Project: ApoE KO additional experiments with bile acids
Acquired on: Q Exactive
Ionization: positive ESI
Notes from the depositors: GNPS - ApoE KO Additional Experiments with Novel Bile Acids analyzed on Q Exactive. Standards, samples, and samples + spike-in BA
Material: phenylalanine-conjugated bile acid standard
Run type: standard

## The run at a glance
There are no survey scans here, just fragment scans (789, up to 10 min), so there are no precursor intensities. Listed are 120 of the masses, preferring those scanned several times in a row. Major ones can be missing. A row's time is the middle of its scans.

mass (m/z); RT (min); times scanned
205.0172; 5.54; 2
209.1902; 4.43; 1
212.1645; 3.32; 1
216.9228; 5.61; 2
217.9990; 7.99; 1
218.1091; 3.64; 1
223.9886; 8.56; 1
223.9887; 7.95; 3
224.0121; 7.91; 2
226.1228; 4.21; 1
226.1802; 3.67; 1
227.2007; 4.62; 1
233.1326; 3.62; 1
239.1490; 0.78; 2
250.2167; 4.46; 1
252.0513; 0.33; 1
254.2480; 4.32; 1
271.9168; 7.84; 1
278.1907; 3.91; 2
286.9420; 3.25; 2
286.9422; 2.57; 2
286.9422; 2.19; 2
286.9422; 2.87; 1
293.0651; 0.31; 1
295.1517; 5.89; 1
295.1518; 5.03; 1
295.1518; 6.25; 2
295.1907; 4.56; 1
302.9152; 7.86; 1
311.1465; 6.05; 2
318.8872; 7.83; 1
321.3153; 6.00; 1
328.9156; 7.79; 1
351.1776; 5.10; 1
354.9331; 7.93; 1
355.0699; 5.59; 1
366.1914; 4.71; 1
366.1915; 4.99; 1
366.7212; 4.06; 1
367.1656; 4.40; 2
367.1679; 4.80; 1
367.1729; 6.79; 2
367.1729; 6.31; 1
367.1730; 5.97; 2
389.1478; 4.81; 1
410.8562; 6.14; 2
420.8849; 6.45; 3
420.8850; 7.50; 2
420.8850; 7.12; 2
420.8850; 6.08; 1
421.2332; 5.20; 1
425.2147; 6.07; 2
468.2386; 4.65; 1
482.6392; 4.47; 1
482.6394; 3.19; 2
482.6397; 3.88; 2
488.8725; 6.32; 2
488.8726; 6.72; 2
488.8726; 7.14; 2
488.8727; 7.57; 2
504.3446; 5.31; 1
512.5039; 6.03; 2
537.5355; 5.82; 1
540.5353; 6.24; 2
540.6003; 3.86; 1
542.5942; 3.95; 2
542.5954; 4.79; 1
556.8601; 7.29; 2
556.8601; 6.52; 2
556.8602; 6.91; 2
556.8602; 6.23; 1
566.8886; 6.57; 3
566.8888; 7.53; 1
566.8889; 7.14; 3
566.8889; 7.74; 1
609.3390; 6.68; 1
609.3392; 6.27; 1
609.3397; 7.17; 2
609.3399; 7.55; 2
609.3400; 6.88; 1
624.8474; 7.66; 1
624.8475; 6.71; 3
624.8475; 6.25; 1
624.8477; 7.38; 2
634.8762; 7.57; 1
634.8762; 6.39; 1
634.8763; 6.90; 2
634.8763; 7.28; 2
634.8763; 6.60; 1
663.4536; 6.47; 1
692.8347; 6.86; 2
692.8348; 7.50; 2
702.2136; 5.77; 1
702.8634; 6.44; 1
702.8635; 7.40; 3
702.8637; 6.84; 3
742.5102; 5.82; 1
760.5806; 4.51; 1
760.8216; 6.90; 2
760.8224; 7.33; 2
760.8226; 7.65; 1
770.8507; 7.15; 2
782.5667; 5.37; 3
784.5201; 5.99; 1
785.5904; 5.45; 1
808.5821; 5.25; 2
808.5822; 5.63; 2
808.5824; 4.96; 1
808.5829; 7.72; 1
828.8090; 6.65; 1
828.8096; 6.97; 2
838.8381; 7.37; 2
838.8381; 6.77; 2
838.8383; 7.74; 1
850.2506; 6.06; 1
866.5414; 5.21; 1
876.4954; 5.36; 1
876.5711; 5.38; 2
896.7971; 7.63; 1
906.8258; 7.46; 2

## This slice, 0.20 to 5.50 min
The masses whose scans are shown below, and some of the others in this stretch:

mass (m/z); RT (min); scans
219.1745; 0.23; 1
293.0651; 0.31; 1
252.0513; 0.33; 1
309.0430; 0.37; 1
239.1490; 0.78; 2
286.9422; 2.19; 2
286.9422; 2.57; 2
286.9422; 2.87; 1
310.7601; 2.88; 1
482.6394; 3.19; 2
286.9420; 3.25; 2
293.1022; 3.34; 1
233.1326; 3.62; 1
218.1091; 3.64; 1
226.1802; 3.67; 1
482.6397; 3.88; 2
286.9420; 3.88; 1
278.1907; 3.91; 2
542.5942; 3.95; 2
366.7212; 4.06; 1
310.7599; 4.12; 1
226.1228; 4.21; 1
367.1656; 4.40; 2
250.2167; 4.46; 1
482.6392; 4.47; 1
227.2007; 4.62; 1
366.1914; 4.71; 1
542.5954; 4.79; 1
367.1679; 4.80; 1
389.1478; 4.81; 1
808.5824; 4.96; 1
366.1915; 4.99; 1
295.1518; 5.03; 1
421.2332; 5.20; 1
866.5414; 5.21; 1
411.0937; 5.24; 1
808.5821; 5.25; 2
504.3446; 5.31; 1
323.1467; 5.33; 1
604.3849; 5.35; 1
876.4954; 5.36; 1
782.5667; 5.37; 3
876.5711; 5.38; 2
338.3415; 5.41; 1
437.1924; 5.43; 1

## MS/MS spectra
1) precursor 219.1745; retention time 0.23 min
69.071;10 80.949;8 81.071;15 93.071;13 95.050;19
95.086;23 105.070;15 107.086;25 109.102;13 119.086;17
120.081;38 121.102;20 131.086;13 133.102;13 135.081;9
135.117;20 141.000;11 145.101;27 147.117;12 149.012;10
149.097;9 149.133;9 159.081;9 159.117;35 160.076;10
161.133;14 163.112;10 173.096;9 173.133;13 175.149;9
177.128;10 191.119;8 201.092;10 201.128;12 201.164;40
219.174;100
Mass differences fit H2O to 201.164, C3H6 to 177.128, C2H6O to 173.133, C4H8 to 163.112. Small ions: 173.133 C13H17+, 163.112 C11H15O+, 161.133 C12H17+, 149.133 C11H17+, 149.097 C10H13O+, 147.117 C11H15+, 145.101 C11H13+, 135.117 C10H15+, 135.081 C9H11O+, 133.102 C10H13+, 131.086 C10H11+, 121.102 C9H13+, 119.086 C9H11+, 109.102 C8H13+, 107.086 C8H11+, 105.070 C8H9+, 95.086 C7H11+, 95.050 C6H7O+, 93.071 C7H9+, 81.071 C6H9+, 69.071 C5H9+.

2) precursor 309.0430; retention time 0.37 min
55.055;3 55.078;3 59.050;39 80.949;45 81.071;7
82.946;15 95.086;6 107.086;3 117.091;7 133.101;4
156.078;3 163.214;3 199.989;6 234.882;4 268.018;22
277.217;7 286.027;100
Small ions: 95.086 C7H11+.

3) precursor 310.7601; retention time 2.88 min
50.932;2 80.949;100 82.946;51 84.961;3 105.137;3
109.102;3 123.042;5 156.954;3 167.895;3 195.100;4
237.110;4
Likely inorganic or metal-containing ion.

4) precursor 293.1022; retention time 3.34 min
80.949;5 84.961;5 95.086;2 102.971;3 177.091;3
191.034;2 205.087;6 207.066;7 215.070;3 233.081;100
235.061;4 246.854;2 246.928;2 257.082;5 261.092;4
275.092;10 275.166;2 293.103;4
Tentatively LL-Z1640-6, COc1cc(O)c2c(=O)oc(CC(O)CC(C)=O)cc2c1 or a related isomer (C15H16O6, [M+H]+).
Peak assignments: 205.087: C12H13O3+ (loss of C3H4O3); 207.066: C11H11O4+ (loss of C4H6O2); 233.081: C13H13O4+ (loss of C2H4O2); 257.082: C15H13O4+ (loss of 2 H2O); 275.092: C15H15O5+ (loss of H2O); 293.103: C15H17O6+ precursor
Possible structures for C15H16O6 [M+H]+ (probability): 33% LL-Z1640-6, COc1cc(O)c2c(=O)oc(CC(O)CC(C)=O)cc2c1; 10% Lunatinin C/D, CC(=O)CC(O)Cc1cc2cc(O)c(C)c(O)c2c(=O)o1; 57% none of these

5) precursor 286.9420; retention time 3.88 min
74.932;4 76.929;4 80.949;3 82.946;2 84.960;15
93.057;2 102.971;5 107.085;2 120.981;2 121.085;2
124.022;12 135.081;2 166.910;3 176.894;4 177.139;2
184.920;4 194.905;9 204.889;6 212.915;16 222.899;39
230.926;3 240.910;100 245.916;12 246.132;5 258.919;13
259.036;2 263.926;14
Likely inorganic or metal-containing ion.

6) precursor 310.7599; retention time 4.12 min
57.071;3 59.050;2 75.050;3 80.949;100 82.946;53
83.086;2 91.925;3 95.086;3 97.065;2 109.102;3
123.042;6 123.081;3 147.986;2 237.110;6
Likely inorganic or metal-containing ion.

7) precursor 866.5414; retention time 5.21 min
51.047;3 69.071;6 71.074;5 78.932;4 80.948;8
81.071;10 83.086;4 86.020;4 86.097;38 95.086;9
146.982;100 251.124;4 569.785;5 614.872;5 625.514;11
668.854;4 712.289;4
Small ions: 95.086 C7H11+, 86.097 C5H12N+, 81.071 C6H9+.

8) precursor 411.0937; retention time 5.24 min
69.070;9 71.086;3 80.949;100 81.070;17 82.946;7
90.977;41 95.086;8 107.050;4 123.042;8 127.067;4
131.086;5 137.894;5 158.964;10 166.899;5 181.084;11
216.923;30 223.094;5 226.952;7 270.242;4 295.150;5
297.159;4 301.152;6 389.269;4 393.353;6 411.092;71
Small ions: 131.086 C10H11+, 95.086 C7H11+, 81.070 C6H9+, 69.070 C5H9+.

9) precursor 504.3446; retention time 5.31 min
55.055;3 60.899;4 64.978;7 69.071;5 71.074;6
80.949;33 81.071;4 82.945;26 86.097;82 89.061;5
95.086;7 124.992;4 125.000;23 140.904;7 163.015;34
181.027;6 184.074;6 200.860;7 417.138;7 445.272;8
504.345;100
Tentative composition C26H51NO6P+. This scan alone may not settle the call.
Peak assignments: 55.055: C4H7+; 69.071: C5H9+; 81.071: C6H9+; 86.097: C5H12N+; 95.086: C7H11+; 125.000: C2H6O4P+; 163.015: C5H8O4P+; 181.027: C5H10O5P+; 184.074: C5H15NO4P+; 445.272: C23H42O6P+ (loss of C3H9N); 504.345: C26H51NO6P+ precursor

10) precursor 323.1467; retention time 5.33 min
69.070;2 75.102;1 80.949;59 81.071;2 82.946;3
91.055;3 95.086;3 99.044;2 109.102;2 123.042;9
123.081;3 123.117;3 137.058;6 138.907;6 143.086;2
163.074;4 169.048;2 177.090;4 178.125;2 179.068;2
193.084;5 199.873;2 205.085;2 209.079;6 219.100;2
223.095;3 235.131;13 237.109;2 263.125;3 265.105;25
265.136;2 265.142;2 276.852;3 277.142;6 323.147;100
Likely formula C15H24O6 ([M+Na]+, ion C15H24NaO6+).

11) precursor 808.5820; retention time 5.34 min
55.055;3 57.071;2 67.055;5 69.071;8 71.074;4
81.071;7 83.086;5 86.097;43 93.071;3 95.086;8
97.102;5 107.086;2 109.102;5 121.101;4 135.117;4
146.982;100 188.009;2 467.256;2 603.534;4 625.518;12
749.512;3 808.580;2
Likely formula C44H84NO8P ([M+Na]+, ion C44H84NNaO8P+). Likely class: Glycerophospholipids.
Peak assignments: 67.055: C5H7+; 69.071: C5H9+; 81.071: C6H9+; 83.086: C6H11+; 86.097: C5H12N+; 95.086: C7H11+; 97.102: C7H13+; 109.102: C8H13+; 121.101: C9H13+; 146.982: C2H5NaO4P+; 808.580: C44H84NNaO8P+ precursor

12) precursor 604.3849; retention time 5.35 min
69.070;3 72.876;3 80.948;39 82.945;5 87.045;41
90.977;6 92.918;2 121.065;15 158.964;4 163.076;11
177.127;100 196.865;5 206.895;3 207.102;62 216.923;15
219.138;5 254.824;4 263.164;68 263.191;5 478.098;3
[M+NH4]+ of C34H50O8, probably Cc1cc(CCC(=O)OCCOCCOCCOC(=O)CCc2cc(C)c(O)c(C(C)(C)C)c2)cc(C(C)(C)C)c1O. Likely class: Benzene and substituted derivatives.
Peak assignments: 87.045: C4H7O2+; 121.065: C8H9O+; 163.076: C10H11O2+; 177.127: C12H17O+ from *Cc1cc(C)c(O)c(C(C)(C)C)c1; 207.102: C12H15O3+; 219.138: C14H19O2+ from *C(=O)CCc1cc(C)c(O)c(C(C)(C)C)c1; 263.164: C16H23O3+ from *CCOC(=O)CCc1cc(C)c(O)c(C(C)(C)C)c1
Possible structures for C34H50O8 [M+NH4]+ (probability): 82% Cc1cc(CCC(=O)OCCOCCOCCOC(=O)CCc2cc(C)c(O)c(C(C)(C)C)c2)cc(C(C)(C)C)c1O; 18% none of these

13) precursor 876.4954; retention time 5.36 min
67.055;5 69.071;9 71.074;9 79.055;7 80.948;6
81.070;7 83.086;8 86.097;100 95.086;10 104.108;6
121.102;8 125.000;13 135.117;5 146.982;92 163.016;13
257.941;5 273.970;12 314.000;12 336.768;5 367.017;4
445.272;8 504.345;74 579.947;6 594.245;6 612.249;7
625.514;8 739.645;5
Small ions: 135.117 C10H15+, 121.102 C9H13+, 104.108 C5H14NO+, 95.086 C7H11+, 86.097 C5H12N+, 83.086 C6H11+, 81.070 C6H9+.

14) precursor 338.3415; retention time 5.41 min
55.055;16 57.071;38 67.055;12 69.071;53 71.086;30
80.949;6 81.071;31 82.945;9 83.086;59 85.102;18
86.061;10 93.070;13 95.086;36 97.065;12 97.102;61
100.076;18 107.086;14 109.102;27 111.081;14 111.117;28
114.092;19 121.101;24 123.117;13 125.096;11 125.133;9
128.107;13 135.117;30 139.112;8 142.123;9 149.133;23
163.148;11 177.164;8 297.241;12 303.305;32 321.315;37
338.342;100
Likely formula C22H43NO ([M+H]+, ion C22H44NO+). Likely class: Fatty Acyls.
Peak assignments: 55.055: C4H7+; 57.071: C4H9+; 67.055: C5H7+; 69.071: C5H9+; 71.086: C5H11+; 81.071: C6H9+; 83.086: C6H11+; 85.102: C6H13+; 86.061: C4H8NO+; 93.070: C7H9+; 95.086: C7H11+; 97.065: C6H9O+; 97.102: C7H13+; 100.076: C5H10NO+; 107.086: C8H11+; 109.102: C8H13+; 111.081: C7H11O+; 111.117: C8H15+; 114.092: C6H12NO+; 121.101: C9H13+; 123.117: C9H15+; 125.096: C8H13O+; 125.133: C9H17+; 128.107: C7H14NO+; 135.117: C10H15+; 139.112: C9H15O+ (loss of C13H29N); 142.123: C8H16NO+ (loss of C14H28); 149.133: C11H17+; 163.148: C12H19+; 177.164: C13H21+; 303.305: C22H39+ (loss of H2O + NH3); 321.315: C22H41O+ (loss of NH3); 338.342: C22H44NO+ precursor

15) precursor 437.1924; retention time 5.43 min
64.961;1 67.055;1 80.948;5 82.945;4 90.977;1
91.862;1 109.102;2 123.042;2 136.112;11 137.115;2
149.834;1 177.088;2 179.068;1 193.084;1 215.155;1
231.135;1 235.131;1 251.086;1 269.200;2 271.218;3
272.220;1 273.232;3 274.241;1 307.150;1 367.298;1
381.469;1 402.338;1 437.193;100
Small ions: 136.112 C9H14N+, 109.102 C8H13+.

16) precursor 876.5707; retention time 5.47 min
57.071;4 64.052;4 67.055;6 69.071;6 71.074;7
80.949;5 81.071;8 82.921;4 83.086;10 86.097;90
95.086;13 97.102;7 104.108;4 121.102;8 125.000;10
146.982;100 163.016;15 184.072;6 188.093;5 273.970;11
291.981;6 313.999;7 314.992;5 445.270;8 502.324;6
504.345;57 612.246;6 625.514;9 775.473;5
Small ions: 121.102 C9H13+, 97.102 C7H13+, 95.086 C7H11+, 86.097 C5H12N+, 83.086 C6H11+, 81.071 C6H9+, 67.055 C5H7+.

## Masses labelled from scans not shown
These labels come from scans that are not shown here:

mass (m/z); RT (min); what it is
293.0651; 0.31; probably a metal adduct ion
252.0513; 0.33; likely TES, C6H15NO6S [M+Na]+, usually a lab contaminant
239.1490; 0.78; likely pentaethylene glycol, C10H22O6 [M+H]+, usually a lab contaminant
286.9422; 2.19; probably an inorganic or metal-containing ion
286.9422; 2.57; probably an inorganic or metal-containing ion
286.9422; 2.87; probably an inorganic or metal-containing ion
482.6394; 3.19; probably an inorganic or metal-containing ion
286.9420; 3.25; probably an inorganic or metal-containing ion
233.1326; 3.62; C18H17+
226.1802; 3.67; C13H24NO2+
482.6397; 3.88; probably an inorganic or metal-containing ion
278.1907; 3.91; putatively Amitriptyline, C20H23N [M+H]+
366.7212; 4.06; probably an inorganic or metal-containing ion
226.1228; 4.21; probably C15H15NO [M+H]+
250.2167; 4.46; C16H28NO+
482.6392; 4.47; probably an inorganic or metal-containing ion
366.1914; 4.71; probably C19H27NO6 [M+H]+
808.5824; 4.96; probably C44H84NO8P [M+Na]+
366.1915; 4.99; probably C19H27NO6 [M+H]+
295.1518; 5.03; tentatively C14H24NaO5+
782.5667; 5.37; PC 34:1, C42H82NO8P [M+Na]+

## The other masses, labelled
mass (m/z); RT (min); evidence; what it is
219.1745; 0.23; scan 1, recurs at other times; not assigned (perhaps background, or a peak's tail)
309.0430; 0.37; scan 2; not assigned
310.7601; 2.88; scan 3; probably an inorganic or metal-containing ion
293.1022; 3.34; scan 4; tentatively LL-Z1640-6 or an isomer, C15H16O6 [M+H]+
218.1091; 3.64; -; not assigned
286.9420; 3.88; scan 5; probably an inorganic or metal-containing ion
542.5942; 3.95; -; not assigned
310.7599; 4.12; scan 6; probably an inorganic or metal-containing ion
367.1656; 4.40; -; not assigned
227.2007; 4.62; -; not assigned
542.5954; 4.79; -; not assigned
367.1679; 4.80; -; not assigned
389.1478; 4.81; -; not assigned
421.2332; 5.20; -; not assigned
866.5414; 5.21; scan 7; not assigned
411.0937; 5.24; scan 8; not assigned
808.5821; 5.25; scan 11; probably C44H84NO8P [M+Na]+
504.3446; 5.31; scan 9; tentatively C26H51NO6P+
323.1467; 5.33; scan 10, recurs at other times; probably C15H24O6 [M+Na]+ (perhaps background, or a peak's tail)
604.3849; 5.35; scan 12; likely Cc1cc(CCC(=O)OCCOCCOCCOC(=O)CCc2cc(C)c(O)c(C(C)(C)C)c2)cc(C(C)(C)C)c1O, C34H50O8 [M+NH4]+, usually a lab contaminant
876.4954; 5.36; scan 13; not assigned
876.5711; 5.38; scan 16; not assigned
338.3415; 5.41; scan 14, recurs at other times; probably C22H43NO [M+H]+ (perhaps background, or a peak's tail)
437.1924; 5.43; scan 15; not assigned